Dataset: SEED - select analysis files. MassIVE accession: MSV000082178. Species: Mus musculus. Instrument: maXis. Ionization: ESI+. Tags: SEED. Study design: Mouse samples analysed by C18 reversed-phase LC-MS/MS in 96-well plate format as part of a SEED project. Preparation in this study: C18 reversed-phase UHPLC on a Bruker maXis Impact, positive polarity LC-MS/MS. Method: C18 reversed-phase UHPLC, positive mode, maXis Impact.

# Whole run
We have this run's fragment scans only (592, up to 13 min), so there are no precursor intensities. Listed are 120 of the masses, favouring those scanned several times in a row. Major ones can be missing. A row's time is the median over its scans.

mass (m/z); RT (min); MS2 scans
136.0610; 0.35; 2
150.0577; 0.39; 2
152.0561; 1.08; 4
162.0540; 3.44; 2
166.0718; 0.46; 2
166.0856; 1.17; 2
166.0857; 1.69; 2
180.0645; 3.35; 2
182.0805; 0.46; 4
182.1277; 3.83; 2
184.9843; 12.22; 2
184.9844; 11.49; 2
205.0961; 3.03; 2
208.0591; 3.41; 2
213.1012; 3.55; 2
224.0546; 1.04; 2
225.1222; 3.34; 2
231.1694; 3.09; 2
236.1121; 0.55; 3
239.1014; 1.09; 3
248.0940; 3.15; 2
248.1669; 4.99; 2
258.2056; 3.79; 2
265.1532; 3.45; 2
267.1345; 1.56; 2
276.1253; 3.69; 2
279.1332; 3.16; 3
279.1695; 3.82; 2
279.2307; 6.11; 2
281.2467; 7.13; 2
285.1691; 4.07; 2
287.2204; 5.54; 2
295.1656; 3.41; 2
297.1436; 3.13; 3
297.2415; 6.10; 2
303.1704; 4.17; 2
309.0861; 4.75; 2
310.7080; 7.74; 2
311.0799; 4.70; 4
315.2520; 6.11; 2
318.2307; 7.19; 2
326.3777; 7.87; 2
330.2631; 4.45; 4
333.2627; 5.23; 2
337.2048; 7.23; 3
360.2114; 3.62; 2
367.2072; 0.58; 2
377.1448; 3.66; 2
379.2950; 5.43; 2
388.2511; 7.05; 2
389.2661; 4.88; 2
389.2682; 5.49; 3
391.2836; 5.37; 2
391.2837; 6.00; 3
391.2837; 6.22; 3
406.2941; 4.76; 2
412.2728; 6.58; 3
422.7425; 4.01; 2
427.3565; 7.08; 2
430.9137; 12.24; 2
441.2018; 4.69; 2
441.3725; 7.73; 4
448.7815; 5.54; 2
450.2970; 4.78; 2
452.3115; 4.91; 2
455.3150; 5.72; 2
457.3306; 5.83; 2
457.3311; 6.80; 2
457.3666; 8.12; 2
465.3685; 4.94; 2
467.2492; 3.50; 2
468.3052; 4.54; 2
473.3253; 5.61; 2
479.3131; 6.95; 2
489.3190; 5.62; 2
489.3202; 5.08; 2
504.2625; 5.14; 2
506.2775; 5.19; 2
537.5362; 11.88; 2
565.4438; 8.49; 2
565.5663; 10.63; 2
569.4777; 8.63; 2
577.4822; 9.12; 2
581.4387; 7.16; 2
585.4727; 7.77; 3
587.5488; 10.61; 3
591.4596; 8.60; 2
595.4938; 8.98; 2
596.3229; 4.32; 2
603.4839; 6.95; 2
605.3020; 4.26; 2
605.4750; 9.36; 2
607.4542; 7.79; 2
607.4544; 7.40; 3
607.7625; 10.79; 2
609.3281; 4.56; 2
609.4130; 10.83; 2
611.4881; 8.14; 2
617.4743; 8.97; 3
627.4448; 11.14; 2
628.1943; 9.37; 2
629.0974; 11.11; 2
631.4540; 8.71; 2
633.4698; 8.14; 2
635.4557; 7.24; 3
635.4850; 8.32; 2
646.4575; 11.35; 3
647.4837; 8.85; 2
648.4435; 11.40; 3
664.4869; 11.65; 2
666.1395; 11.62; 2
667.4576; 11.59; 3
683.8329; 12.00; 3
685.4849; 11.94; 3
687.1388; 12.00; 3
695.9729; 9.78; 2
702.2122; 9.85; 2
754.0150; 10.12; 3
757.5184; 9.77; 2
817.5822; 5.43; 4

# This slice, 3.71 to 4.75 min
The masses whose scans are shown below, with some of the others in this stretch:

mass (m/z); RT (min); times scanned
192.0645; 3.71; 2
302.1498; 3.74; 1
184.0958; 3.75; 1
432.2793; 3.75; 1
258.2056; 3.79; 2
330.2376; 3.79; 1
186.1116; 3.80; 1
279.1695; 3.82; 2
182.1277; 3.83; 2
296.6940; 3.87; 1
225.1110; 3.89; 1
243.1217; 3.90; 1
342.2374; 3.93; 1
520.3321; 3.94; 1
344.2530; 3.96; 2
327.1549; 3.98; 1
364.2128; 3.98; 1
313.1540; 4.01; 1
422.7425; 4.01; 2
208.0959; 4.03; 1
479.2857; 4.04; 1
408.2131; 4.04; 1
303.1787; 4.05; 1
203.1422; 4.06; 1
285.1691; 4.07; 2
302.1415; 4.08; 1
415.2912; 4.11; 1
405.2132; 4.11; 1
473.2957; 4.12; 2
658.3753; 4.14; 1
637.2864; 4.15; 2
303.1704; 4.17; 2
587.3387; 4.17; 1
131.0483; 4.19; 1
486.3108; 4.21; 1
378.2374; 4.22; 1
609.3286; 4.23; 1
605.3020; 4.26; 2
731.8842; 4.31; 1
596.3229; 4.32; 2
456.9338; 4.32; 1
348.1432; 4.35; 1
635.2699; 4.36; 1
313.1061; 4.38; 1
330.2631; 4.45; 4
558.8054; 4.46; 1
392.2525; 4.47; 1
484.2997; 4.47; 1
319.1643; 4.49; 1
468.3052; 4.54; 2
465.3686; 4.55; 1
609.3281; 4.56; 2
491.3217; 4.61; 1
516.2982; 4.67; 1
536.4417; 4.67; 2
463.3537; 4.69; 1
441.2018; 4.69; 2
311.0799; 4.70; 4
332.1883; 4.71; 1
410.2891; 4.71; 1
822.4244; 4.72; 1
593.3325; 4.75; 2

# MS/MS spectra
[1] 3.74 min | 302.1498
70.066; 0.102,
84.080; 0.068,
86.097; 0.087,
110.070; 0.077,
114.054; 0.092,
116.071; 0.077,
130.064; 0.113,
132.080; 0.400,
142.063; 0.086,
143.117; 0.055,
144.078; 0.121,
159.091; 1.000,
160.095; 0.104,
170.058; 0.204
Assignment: Likely trp-pro, NC(Cc1c[nH]c2ccccc12)C(=O)N1CCCC1C(=O)O or a close isomer (C16H19N3O3, [M+H]+). Class: Carboxylic acids and derivatives.
Peaks: 159.091 = C10H11N2+ loss of C6H9NO3; 143.117 = C7H15N2O+ loss of C9H5NO2; 132.080 = C9H10N+ loss of C7H10N2O3; 130.064 = C9H8N+ loss of C7H12N2O3; 116.071 = C5H10NO2+ loss of C11H10N2O; 114.054 = C5H8NO2+ loss of C11H12N2O; 110.070 = C5H8N3+ loss of C11H12O3; 84.080 = C5H10N+

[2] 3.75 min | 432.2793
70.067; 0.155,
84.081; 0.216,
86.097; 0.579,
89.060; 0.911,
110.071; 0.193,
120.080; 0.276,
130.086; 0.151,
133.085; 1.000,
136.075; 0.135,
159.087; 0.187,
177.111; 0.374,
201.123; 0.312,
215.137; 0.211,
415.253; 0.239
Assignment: Ion formula C18H42NO10+; adduct and structure open. Class: Organooxygen compounds.
Peaks: 415.253 = C18H39O10+ loss of NH3; 177.111 = C8H17O4+; 133.085 = C6H13O3+; 89.060 = C4H9O2+

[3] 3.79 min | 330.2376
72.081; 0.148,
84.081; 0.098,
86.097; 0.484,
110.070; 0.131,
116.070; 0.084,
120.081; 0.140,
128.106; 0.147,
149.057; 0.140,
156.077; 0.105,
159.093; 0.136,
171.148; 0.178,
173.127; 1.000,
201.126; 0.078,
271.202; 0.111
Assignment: Likely formula C16H31N3O4 ([M+H]+, ion C16H32N3O4+).
Peaks: 271.202 = C14H27N2O3+ loss of C2H5NO; 201.126 = C14H17O+; 173.127 = C8H17N2O2+ loss of C8H15NO2; 171.148 = C9H19N2O+ loss of C7H13NO3; 156.077 = C6H10N3O2+ loss of C10H22O2; 149.057 = C7H7N3O+•; 128.106 = C7H14NO+; 120.081 = C8H10N+; 116.070 = C5H10NO2+; 110.070 = C5H8N3+; 86.097 = C5H12N+; 84.081 = C5H10N+; 72.081 = C4H10N+

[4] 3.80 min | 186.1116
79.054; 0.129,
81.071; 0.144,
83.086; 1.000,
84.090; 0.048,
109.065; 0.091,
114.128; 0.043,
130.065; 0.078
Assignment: Tentative composition C9H16NO3+. This spectrum alone may not be enough to confirm it.
Peaks: 109.065 = C7H9O+ loss of C2H7NO2; 83.086 = C6H11+ loss of C3H5NO3; 79.054 = C6H7+ loss of C3H9NO3

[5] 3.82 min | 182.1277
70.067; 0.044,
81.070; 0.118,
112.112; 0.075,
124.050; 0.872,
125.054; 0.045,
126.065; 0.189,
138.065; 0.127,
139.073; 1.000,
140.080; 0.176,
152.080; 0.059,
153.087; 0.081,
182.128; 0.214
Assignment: Likely formula C9H15N3O ([M+H]+, ion C9H16N3O+).
Peaks: 182.128 = precursor; 139.073 = C6H9N3O+•; 138.065 = C6H8N3O+ loss of C3H8; 126.065 = C5H8N3O+ loss of C4H8; 124.050 = C5H6N3O+ loss of C4H10; 112.112 = C7H14N+ loss of C2H2N2O; 81.070 = C6H9+ loss of C3H7N3O

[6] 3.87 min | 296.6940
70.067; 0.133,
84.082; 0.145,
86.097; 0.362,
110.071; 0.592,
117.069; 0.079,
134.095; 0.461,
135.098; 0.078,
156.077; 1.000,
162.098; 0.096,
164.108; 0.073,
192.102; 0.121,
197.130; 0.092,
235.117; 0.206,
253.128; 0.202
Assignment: No confident match or formula.

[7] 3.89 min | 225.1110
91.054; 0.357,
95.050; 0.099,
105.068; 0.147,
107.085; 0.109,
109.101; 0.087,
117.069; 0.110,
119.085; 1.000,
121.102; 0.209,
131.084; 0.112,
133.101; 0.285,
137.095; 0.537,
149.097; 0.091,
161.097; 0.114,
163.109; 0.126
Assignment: Ion formula C12H17O4+; adduct and structure open.
Peaks: 137.095 = C9H13O+ loss of C3H4O3; 133.101 = C10H13+ loss of C2H4O4; 131.084 = C10H11+ loss of C2H6O4; 119.085 = C9H11+ loss of C3H6O4; 117.069 = C9H9+ loss of C3H8O4; 109.101 = C8H13+ loss of C4H4O4; 107.085 = C8H11+ loss of C4H6O4; 95.050 = C6H7O+ loss of C6H10O3; 91.054 = C7H7+ loss of C5H10O4

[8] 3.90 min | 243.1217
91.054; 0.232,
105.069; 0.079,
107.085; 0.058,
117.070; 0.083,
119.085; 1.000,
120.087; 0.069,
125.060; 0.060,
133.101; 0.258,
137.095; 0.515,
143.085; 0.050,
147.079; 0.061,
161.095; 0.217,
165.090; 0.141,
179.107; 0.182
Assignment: Likely formula C12H18O5 ([M+H]+, ion C12H19O5+).
Peaks: 165.090 = C10H13O2+ loss of C2H6O3; 161.095 = C11H13O+; 147.079 = C10H11O+; 143.085 = C11H11+; 137.095 = C9H13O+ loss of C3H6O4; 133.101 = C10H13+ loss of C2H6O5; 125.060 = C7H9O2+ loss of C5H10O3; 119.085 = C9H11+ loss of C3H8O5; 117.070 = C9H9+; 107.085 = C8H11+ loss of C4H8O5; 105.069 = C8H9+ loss of C4H10O5; 91.054 = C7H7+ loss of C5H12O5

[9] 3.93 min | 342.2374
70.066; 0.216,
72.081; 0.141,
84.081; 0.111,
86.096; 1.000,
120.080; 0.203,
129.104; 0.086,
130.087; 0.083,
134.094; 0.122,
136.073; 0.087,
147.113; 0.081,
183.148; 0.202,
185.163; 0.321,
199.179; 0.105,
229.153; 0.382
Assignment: Likely formula C17H31N3O4 ([M+H]+, ion C17H32N3O4+).
Peaks: 229.153 = C11H21N2O3+ loss of C6H11NO; 199.179 = C11H23N2O+ loss of C6H9NO3; 185.163 = C10H21N2O+ loss of C7H11NO3; 183.148 = C10H19N2O+ loss of C7H13NO3; 147.113 = C6H15N2O2+ loss of C11H17NO2; 120.080 = C8H10N+; 86.096 = C5H12N+; 84.081 = C5H10N+; 72.081 = C4H10N+

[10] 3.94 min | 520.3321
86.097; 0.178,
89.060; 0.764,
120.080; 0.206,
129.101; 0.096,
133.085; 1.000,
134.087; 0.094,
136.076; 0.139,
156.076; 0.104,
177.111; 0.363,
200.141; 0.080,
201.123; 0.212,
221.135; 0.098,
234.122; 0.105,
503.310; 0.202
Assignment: By mass alone: 156.076 C6H10N3O2+, 120.080 C8H10N+, 89.060 C4H9O2+, 86.097 C5H12N+. Often a marker: 120.080 (phenylalanine immonium), 89.060 (polyethylene glycol unit), 86.097 (leucine or isoleucine immonium); isomers are possible.

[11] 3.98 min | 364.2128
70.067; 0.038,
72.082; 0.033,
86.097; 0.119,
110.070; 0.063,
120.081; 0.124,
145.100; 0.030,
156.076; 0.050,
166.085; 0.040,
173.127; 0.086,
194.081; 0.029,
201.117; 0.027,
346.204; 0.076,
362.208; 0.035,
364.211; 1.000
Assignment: By mass alone: 156.076 C6H10N3O2+, 145.100 C11H13+, 120.081 C8H10N+, 110.070 C5H8N3+, 86.097 C5H12N+. Often a marker: 120.081 (phenylalanine immonium), 110.070 (histidine immonium), 86.097 (leucine or isoleucine immonium); isomers are possible.

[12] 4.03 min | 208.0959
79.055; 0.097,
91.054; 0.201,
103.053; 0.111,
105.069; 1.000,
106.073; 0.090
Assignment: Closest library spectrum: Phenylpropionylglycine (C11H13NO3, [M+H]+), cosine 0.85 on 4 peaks; too weak to name it. Ranked ion formulas (unconfirmed): C11H14NO3+ 0.78. The first would be C11H13NO3 as [M+H]+. If C11H14NO3+: peaks explained: 105.069 C8H9+, 103.053 C8H7+, 91.054 C7H7+, 79.055 C6H7+.

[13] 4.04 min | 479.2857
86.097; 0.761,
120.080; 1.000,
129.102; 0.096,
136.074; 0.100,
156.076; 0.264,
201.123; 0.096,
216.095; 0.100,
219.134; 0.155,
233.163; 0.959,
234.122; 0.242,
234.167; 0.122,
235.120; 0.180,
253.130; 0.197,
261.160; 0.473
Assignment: Tentative composition C24H39N4O6+.
Peaks: 253.130 = C13H19NO4+•; 235.120 = C13H17NO3+•; 234.122 = C12H16N3O2+; 233.163 = C14H21N2O+; 219.134 = C9H19N2O4+; 201.123 = C9H17N2O3+; 156.076 = C6H10N3O2+; 136.074 = C6H8N4+•; 129.102 = C6H13N2O+; 120.080 = C8H10N+; 86.097 = C5H12N+

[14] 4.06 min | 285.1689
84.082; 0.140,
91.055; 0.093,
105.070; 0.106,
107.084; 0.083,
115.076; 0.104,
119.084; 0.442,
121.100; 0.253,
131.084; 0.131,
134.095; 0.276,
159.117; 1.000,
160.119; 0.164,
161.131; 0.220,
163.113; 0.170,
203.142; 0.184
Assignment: By mass alone: 159.117 C12H15+, 134.095 C9H12N+, 121.100 C9H13+, 119.084 C9H11+, 107.084 C8H11+, 105.070 C8H9+.

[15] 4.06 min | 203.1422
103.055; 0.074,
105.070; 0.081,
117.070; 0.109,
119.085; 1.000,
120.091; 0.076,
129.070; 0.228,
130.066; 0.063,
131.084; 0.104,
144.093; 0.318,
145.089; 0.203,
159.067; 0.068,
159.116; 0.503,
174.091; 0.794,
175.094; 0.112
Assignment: Ion formula C14H19O+; adduct and structure open.
Peaks: 159.116 = C12H15+ loss of C2H4O; 144.093 = C11H12+•; 131.084 = C10H11+ loss of C4H8O; 129.070 = C10H9+ loss of C4H10O; 119.085 = C9H11+ loss of C5H8O; 117.070 = C9H9+ loss of C5H10O; 105.070 = C8H9+ loss of C6H10O

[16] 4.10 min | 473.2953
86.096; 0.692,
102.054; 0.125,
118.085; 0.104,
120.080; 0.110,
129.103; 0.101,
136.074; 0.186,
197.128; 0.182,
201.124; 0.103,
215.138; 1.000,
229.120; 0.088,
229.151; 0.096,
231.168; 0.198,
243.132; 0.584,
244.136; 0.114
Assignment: Likely formula C22H40N4O7 ([M+H]+, ion C22H41N4O7+).
Peaks: 243.132 = C11H19N2O4+; 231.168 = C11H23N2O3+; 215.138 = C10H19N2O3+; 197.128 = C10H17N2O2+; 136.074 = C8H10NO+; 129.103 = C6H13N2O+; 120.080 = C8H10N+; 118.085 = C5H12NO2+; 102.054 = C4H8NO2+; 86.096 = C5H12N+

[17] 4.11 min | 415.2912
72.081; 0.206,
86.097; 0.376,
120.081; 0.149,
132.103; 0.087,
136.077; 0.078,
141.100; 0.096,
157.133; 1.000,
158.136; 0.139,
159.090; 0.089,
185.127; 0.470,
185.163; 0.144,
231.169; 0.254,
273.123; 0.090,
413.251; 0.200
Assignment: Likely formula C20H38N4O5 ([M+H]+, ion C20H39N4O5+). Class: Polypeptides.
Peaks: 231.169 = C11H23N2O3+ loss of C9H16N2O2; 185.127 = C9H17N2O2+; 157.133 = C8H17N2O+; 120.081 = C8H10N+; 86.097 = C5H12N+; 72.081 = C4H10N+

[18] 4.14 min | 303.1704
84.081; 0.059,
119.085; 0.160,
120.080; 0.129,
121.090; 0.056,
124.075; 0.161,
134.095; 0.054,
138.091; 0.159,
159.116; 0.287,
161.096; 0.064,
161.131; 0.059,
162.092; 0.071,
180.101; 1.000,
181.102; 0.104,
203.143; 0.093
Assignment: Ranked ion formulas (unconfirmed): C17H23N2O3+ 0.16. By mass alone: 161.131 C12H17+, 159.116 C12H15+, 120.080 C8H10N+, 119.085 C9H11+, 84.081 C5H10N+.

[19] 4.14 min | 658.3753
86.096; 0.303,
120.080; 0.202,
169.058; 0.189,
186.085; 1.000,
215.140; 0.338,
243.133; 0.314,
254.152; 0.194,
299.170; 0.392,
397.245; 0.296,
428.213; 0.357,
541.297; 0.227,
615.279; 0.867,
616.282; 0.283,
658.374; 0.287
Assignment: Likely formula C29H51N7O10 ([M+H]+, ion C29H52N7O10+). Class: Carboxylic acids and derivatives.
Peaks: 658.374 = precursor; 428.213 = C18H30N5O7+; 397.245 = C21H35NO6+•; 254.152 = C17H20NO+; 243.133 = C11H19N2O4+; 215.140 = C13H17N3+•; 169.058 = C5H7N5O2+•; 120.080 = C8H10N+; 86.096 = C5H12N+

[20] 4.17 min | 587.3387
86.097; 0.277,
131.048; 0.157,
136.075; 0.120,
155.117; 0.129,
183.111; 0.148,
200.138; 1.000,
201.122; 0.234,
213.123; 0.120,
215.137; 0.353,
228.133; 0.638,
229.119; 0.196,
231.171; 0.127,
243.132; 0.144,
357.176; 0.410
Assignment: Likely formula C26H46N6O9 ([M+H]+, ion C26H47N6O9+). Class: Carboxylic acids and derivatives.
Peaks: 357.176 = C15H25N4O6+; 243.132 = C11H19N2O4+; 231.171 = C14H21N3+•; 229.119 = C11H13N6+; 228.133 = C10H18N3O3+; 215.137 = C10H19N2O3+; 213.123 = C10H17N2O3+; 201.122 = C9H17N2O3+; 200.138 = C9H18N3O2+; 183.111 = C9H15N2O2+; 155.117 = C8H15N2O+; 136.075 = C8H10NO+; 131.048 = C9H7O+

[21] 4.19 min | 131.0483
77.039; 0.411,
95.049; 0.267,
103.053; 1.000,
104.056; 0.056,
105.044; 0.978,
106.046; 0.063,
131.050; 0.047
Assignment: Ion formula C9H7O+; adduct and structure open.
Peaks: 131.050 = precursor; 103.053 = C8H7+ loss of CO; 77.039 = C6H5+ loss of C3H2O

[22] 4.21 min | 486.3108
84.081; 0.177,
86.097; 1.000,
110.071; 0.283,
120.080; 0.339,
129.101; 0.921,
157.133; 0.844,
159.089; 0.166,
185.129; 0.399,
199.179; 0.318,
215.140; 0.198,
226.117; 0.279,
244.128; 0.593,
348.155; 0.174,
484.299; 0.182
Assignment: By mass alone: 157.133 C8H17N2O+, 120.080 C8H10N+, 86.097 C5H12N+, 84.081 C5H10N+. Often a marker: 120.080 (phenylalanine immonium), 86.097 (leucine or isoleucine immonium), 84.081 (lysine or pipecolate immonium); isomers are possible.

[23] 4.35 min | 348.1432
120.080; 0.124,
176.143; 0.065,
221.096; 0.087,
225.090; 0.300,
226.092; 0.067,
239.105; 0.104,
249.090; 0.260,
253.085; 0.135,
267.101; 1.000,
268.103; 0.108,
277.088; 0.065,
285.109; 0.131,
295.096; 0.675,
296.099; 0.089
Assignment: Likely formula C18H18O6 ([M+NH4]+, ion C18H22NO6+).
Peaks: 295.096 = C18H15O4+ loss of 2 H2O + NH3; 267.101 = C17H15O3+; 253.085 = C16H13O3+; 249.090 = C17H13O2+; 239.105 = C16H15O2+ loss of C2H7NO4; 225.090 = C15H13O2+ loss of C3H9NO4; 221.096 = C16H13O+; 176.143 = C12H18N+ loss of C6H4O6

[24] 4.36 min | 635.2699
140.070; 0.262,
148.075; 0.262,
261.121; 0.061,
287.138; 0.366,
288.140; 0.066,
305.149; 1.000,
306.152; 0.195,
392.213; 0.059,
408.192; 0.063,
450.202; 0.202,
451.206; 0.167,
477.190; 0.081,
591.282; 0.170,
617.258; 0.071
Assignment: Likely formula C33H38N4O9 ([M+H]+, ion C33H39N4O9+). Class: Tetrapyrroles and derivatives.
Peaks: 617.258 = C33H37N4O8+ loss of H2O; 477.190 = C28H29O7+ loss of C5H10N4O2; 451.206 = C22H31N2O8+ loss of C11H8N2O; 305.149 = C16H21N2O4+; 287.138 = C16H19N2O3+; 261.121 = C14H17N2O3+; 148.075 = C9H10NO+; 140.070 = C7H10NO2+

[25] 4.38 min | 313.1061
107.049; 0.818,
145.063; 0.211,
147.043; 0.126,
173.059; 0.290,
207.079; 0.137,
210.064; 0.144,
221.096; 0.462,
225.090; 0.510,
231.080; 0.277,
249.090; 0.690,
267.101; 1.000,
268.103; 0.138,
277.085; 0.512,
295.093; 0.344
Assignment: Elutes with scan 23, and the two masses fit one molecule, C18H18O6, as [M+NH4]+ there and [M+H-H2O]+ here. So this ion is probably C18H17O5+.
Peaks: 277.085 = C18H13O3+ loss of 2 H2O; 267.101 = C17H15O3+ loss of CH2O2; 249.090 = C17H13O2+ loss of CH2O2 + H2O; 231.080 = C17H11O+; 225.090 = C15H13O2+ loss of C3H4O3; 221.096 = C16H13O+ loss of C2H4O4; 207.079 = C15H11O+ loss of C3H6O4; 173.059 = C11H9O2+ loss of C7H8O3; 147.043 = C9H7O2+ loss of C9H10O3; 107.049 = C7H7O+

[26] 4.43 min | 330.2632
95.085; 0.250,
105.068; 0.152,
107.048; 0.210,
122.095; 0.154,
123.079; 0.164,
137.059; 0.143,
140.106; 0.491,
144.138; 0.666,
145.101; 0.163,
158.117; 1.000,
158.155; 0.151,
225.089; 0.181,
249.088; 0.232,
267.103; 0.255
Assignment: Likely formula C18H35NO4 ([M+H]+, ion C18H36NO4+).
Peaks: 158.117 = C8H16NO2+ loss of C10H20O2; 145.101 = C11H13+; 144.138 = C8H18NO+ loss of C10H18O3; 140.106 = C8H14NO+ loss of C10H22O3; 137.059 = C8H9O2+; 123.079 = C8H11O+; 122.095 = C8H12N+; 107.048 = C7H7O+; 95.085 = C7H11+

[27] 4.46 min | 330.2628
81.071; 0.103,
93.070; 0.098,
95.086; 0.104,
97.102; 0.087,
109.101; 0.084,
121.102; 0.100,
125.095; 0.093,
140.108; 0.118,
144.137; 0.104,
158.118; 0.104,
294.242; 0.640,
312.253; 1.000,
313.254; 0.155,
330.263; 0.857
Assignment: Likely formula C18H35NO4 ([M+H]+, ion C18H36NO4+).
Peaks: 330.263 = precursor; 312.253 = C18H34NO3+ loss of H2O; 294.242 = C18H32NO2+ loss of 2 H2O; 144.137 = C8H18NO+ loss of C10H18O3; 125.095 = C8H13O+; 109.101 = C8H13+; 97.102 = C7H13+; 95.086 = C7H11+; 93.070 = C7H9+

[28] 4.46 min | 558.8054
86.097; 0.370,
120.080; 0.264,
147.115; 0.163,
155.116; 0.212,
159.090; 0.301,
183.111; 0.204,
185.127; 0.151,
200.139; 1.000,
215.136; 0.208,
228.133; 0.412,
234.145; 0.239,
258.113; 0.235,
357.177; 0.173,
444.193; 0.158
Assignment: By mass alone: 159.090 C10H11N2+, 120.080 C8H10N+, 86.097 C5H12N+. Often a marker: 159.090 (tryptophan immonium), 120.080 (phenylalanine immonium), 86.097 (leucine or isoleucine immonium); isomers are possible.

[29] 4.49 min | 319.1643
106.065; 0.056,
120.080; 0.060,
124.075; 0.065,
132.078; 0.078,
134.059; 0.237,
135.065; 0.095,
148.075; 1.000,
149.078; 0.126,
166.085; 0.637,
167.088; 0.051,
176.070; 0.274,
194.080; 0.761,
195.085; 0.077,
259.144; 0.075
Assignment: Likely formula C17H22N2O4 ([M+H]+, ion C17H23N2O4+).
Peaks: 259.144 = C15H19N2O2+ loss of C2H4O2; 194.080 = C10H12NO3+ loss of C7H11NO; 176.070 = C10H10NO2+ loss of C7H13NO2; 166.085 = C9H12NO2+ loss of C8H11NO2; 148.075 = C9H10NO+ loss of C8H13NO3; 135.065 = C5H11O4+ loss of C12H12N2; 134.059 = C8H8NO+ loss of C9H15NO3; 124.075 = C7H10NO+ loss of C10H13NO3; 120.080 = C8H10N+ loss of C9H13NO4; 106.065 = C7H8N+

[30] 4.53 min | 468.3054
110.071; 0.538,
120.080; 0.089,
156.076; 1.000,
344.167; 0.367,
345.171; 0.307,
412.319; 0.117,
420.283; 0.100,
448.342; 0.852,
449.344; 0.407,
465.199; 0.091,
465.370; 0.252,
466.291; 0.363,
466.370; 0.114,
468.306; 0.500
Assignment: Tentative composition C24H42N3O6+. This scan alone may not settle the call.

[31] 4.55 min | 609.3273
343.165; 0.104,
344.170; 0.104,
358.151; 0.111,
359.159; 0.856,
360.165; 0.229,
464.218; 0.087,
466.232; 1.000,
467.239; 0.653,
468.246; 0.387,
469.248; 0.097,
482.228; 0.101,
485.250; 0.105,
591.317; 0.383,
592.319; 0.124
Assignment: Likely formula C33H44N4O7 ([M+H]+, ion C33H45N4O7+). Class: Tetrapyrroles and derivatives.
Peaks: 591.317 = C33H43N4O6+ loss of H2O; 485.250 = C28H37O7+ loss of C5H8N4; 468.246 = C26H34N3O5+ loss of C7H11NO2; 466.232 = C26H32N3O5+ loss of C7H13NO2; 359.159 = C19H23N2O5+; 358.151 = C19H22N2O5+•; 344.170 = C16H26NO7+; 343.165 = C19H23N2O4+

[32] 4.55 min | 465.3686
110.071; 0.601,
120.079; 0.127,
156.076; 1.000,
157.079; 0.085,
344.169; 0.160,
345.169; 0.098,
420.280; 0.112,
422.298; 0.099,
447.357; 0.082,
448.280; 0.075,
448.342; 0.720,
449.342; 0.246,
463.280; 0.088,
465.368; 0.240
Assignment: Tentative composition C27H49N2O4+. Some main peaks are unassigned, so the spectrum may be mixed.

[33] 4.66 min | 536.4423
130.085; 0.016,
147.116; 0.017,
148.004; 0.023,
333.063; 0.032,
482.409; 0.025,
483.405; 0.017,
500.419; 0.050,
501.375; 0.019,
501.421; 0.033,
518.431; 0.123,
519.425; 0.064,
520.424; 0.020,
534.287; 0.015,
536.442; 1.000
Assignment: Likely formula C31H57N3O4 ([M+H]+, ion C31H58N3O4+). Class: Steroids and steroid derivatives.
Chance of each structure for C31H57N3O4 [M+H]+: CC(CCC(=O)NCCCCNCCCN)C1CCC2C3C(O)CC4CC(O)CCC4(C)C3CC(O)C12C (in silico) (8%); CC(CCC(=O)NCCCNCCCCN)C1CCC2C3C(O)C(O)C4CC(O)CCC4(C)C3CCC12C (in silico) (6%); none of these (86%)
Peaks: 536.442 = precursor; 520.424 = C31H56N2O4+•; 518.431 = C31H56N3O3+ loss of H2O; 500.419 = C31H54N3O2+ loss of 2 H2O; 482.409 = C31H52N3O+ loss of 3 H2O; 147.116 = C11H15+; 130.085 = C6H12NO2+

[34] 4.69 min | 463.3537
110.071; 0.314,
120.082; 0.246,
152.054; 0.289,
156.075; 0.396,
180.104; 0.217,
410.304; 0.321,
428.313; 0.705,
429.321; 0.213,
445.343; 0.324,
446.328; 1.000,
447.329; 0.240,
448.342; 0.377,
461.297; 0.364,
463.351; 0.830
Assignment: Losses from the precursor: NH3 to 446.328, H2O to 445.343. By mass alone: 156.075 C6H10N3O2+.

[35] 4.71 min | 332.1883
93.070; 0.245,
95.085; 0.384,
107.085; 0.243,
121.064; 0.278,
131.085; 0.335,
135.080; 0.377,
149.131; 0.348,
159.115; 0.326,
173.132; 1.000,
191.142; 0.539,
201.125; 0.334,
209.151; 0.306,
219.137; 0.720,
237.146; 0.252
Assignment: Ion formula C16H30NO4S+; adduct and structure open.
Peaks: 219.137 = C14H19O2+; 191.142 = C13H19O+; 173.132 = C13H17+; 159.115 = C12H15+; 135.080 = C9H11O+; 131.085 = C10H11+; 121.064 = C8H9O+; 107.085 = C8H11+; 95.085 = C7H11+; 93.070 = C7H9+

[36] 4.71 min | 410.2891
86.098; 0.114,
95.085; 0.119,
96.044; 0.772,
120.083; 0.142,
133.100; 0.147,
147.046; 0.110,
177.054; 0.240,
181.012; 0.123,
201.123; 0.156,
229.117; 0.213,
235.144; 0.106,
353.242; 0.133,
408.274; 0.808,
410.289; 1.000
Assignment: Tentative composition C23H40NO5+.

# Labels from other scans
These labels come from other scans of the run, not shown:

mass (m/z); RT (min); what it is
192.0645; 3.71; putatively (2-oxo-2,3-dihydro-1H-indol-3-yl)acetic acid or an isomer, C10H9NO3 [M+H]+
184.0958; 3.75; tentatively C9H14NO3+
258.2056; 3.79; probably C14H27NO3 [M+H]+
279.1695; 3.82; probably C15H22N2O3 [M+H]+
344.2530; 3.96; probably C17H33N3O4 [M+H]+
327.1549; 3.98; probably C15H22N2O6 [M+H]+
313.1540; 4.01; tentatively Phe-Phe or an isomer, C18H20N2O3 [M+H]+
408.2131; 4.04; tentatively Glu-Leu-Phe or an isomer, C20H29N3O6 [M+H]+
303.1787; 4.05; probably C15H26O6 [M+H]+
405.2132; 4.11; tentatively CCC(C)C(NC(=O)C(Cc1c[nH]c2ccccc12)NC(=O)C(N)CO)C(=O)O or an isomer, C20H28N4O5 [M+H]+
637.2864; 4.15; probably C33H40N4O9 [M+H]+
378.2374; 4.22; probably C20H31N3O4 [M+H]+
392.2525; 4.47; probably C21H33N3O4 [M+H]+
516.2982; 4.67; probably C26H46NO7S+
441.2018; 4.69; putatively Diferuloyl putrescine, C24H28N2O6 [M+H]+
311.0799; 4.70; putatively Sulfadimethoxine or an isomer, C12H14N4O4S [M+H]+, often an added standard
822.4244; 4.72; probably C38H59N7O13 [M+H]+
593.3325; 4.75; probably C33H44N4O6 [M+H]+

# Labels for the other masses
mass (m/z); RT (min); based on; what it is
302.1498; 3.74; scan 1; likely trp-pro or an isomer, C16H19N3O3 [M+H]+
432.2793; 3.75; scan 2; C18H42NO10+
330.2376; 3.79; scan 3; probably C16H31N3O4 [M+H]+
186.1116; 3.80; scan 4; tentatively C9H16NO3+
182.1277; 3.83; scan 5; probably C9H15N3O [M+H]+
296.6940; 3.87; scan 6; not assigned
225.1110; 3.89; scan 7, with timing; probably [M+H-H2O]+ of the molecule that gives 243.1217 (C12H18O5)
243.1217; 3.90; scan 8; probably C12H18O5 [M+H]+
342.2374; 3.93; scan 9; probably C17H31N3O4 [M+H]+
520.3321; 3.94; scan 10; not assigned
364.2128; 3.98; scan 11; not assigned
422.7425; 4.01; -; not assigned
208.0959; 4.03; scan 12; not assigned
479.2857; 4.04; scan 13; tentatively C24H39N4O6+
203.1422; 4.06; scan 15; C14H19O+
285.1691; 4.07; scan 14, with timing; probably [M+H-H2O]+ of the molecule that gives 303.1787 (C15H26O6)
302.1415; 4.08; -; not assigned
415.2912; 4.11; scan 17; probably C20H38N4O5 [M+H]+
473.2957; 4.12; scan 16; probably C22H40N4O7 [M+H]+
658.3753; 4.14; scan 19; probably C29H51N7O10 [M+H]+
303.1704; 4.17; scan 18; not assigned
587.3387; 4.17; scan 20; probably C26H46N6O9 [M+H]+
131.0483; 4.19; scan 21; C9H7O+
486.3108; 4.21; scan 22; not assigned
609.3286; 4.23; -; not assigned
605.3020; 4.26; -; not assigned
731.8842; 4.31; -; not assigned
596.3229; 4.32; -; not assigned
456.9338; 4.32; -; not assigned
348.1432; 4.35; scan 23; probably C18H18O6 [M+NH4]+
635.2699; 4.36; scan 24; probably C33H38N4O9 [M+H]+
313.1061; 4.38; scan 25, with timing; probably [M+H-H2O]+ of the molecule that gives 348.1432 (C18H18O6)
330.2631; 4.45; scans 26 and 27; probably C18H35NO4 [M+H]+
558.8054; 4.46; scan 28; not assigned
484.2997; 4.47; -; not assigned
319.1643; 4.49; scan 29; probably C17H22N2O4 [M+H]+
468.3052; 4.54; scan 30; tentatively C24H42N3O6+
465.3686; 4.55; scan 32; tentatively C27H49N2O4+ (the spectrum may be mixed)
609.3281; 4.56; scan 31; probably C33H44N4O7 [M+H]+
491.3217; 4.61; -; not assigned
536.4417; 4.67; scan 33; probably C31H57N3O4 [M+H]+
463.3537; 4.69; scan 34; not assigned
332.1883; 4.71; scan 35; C16H30NO4S+
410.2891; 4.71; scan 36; tentatively C23H40NO5+

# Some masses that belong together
- At 3.90 min, 2 masses probably come from one molecule, C12H18O5: 243.1217 [M+H]+ and 225.1110 [M+H-H2O]+.
- At 4.05 min, 2 masses probably come from one molecule, C15H26O6: 303.1787 [M+H]+ and 285.1691 [M+H-H2O]+.
- At 4.35 min, 2 masses probably come from one molecule, C18H18O6: 348.1432 [M+NH4]+ and 313.1061 [M+H-H2O]+.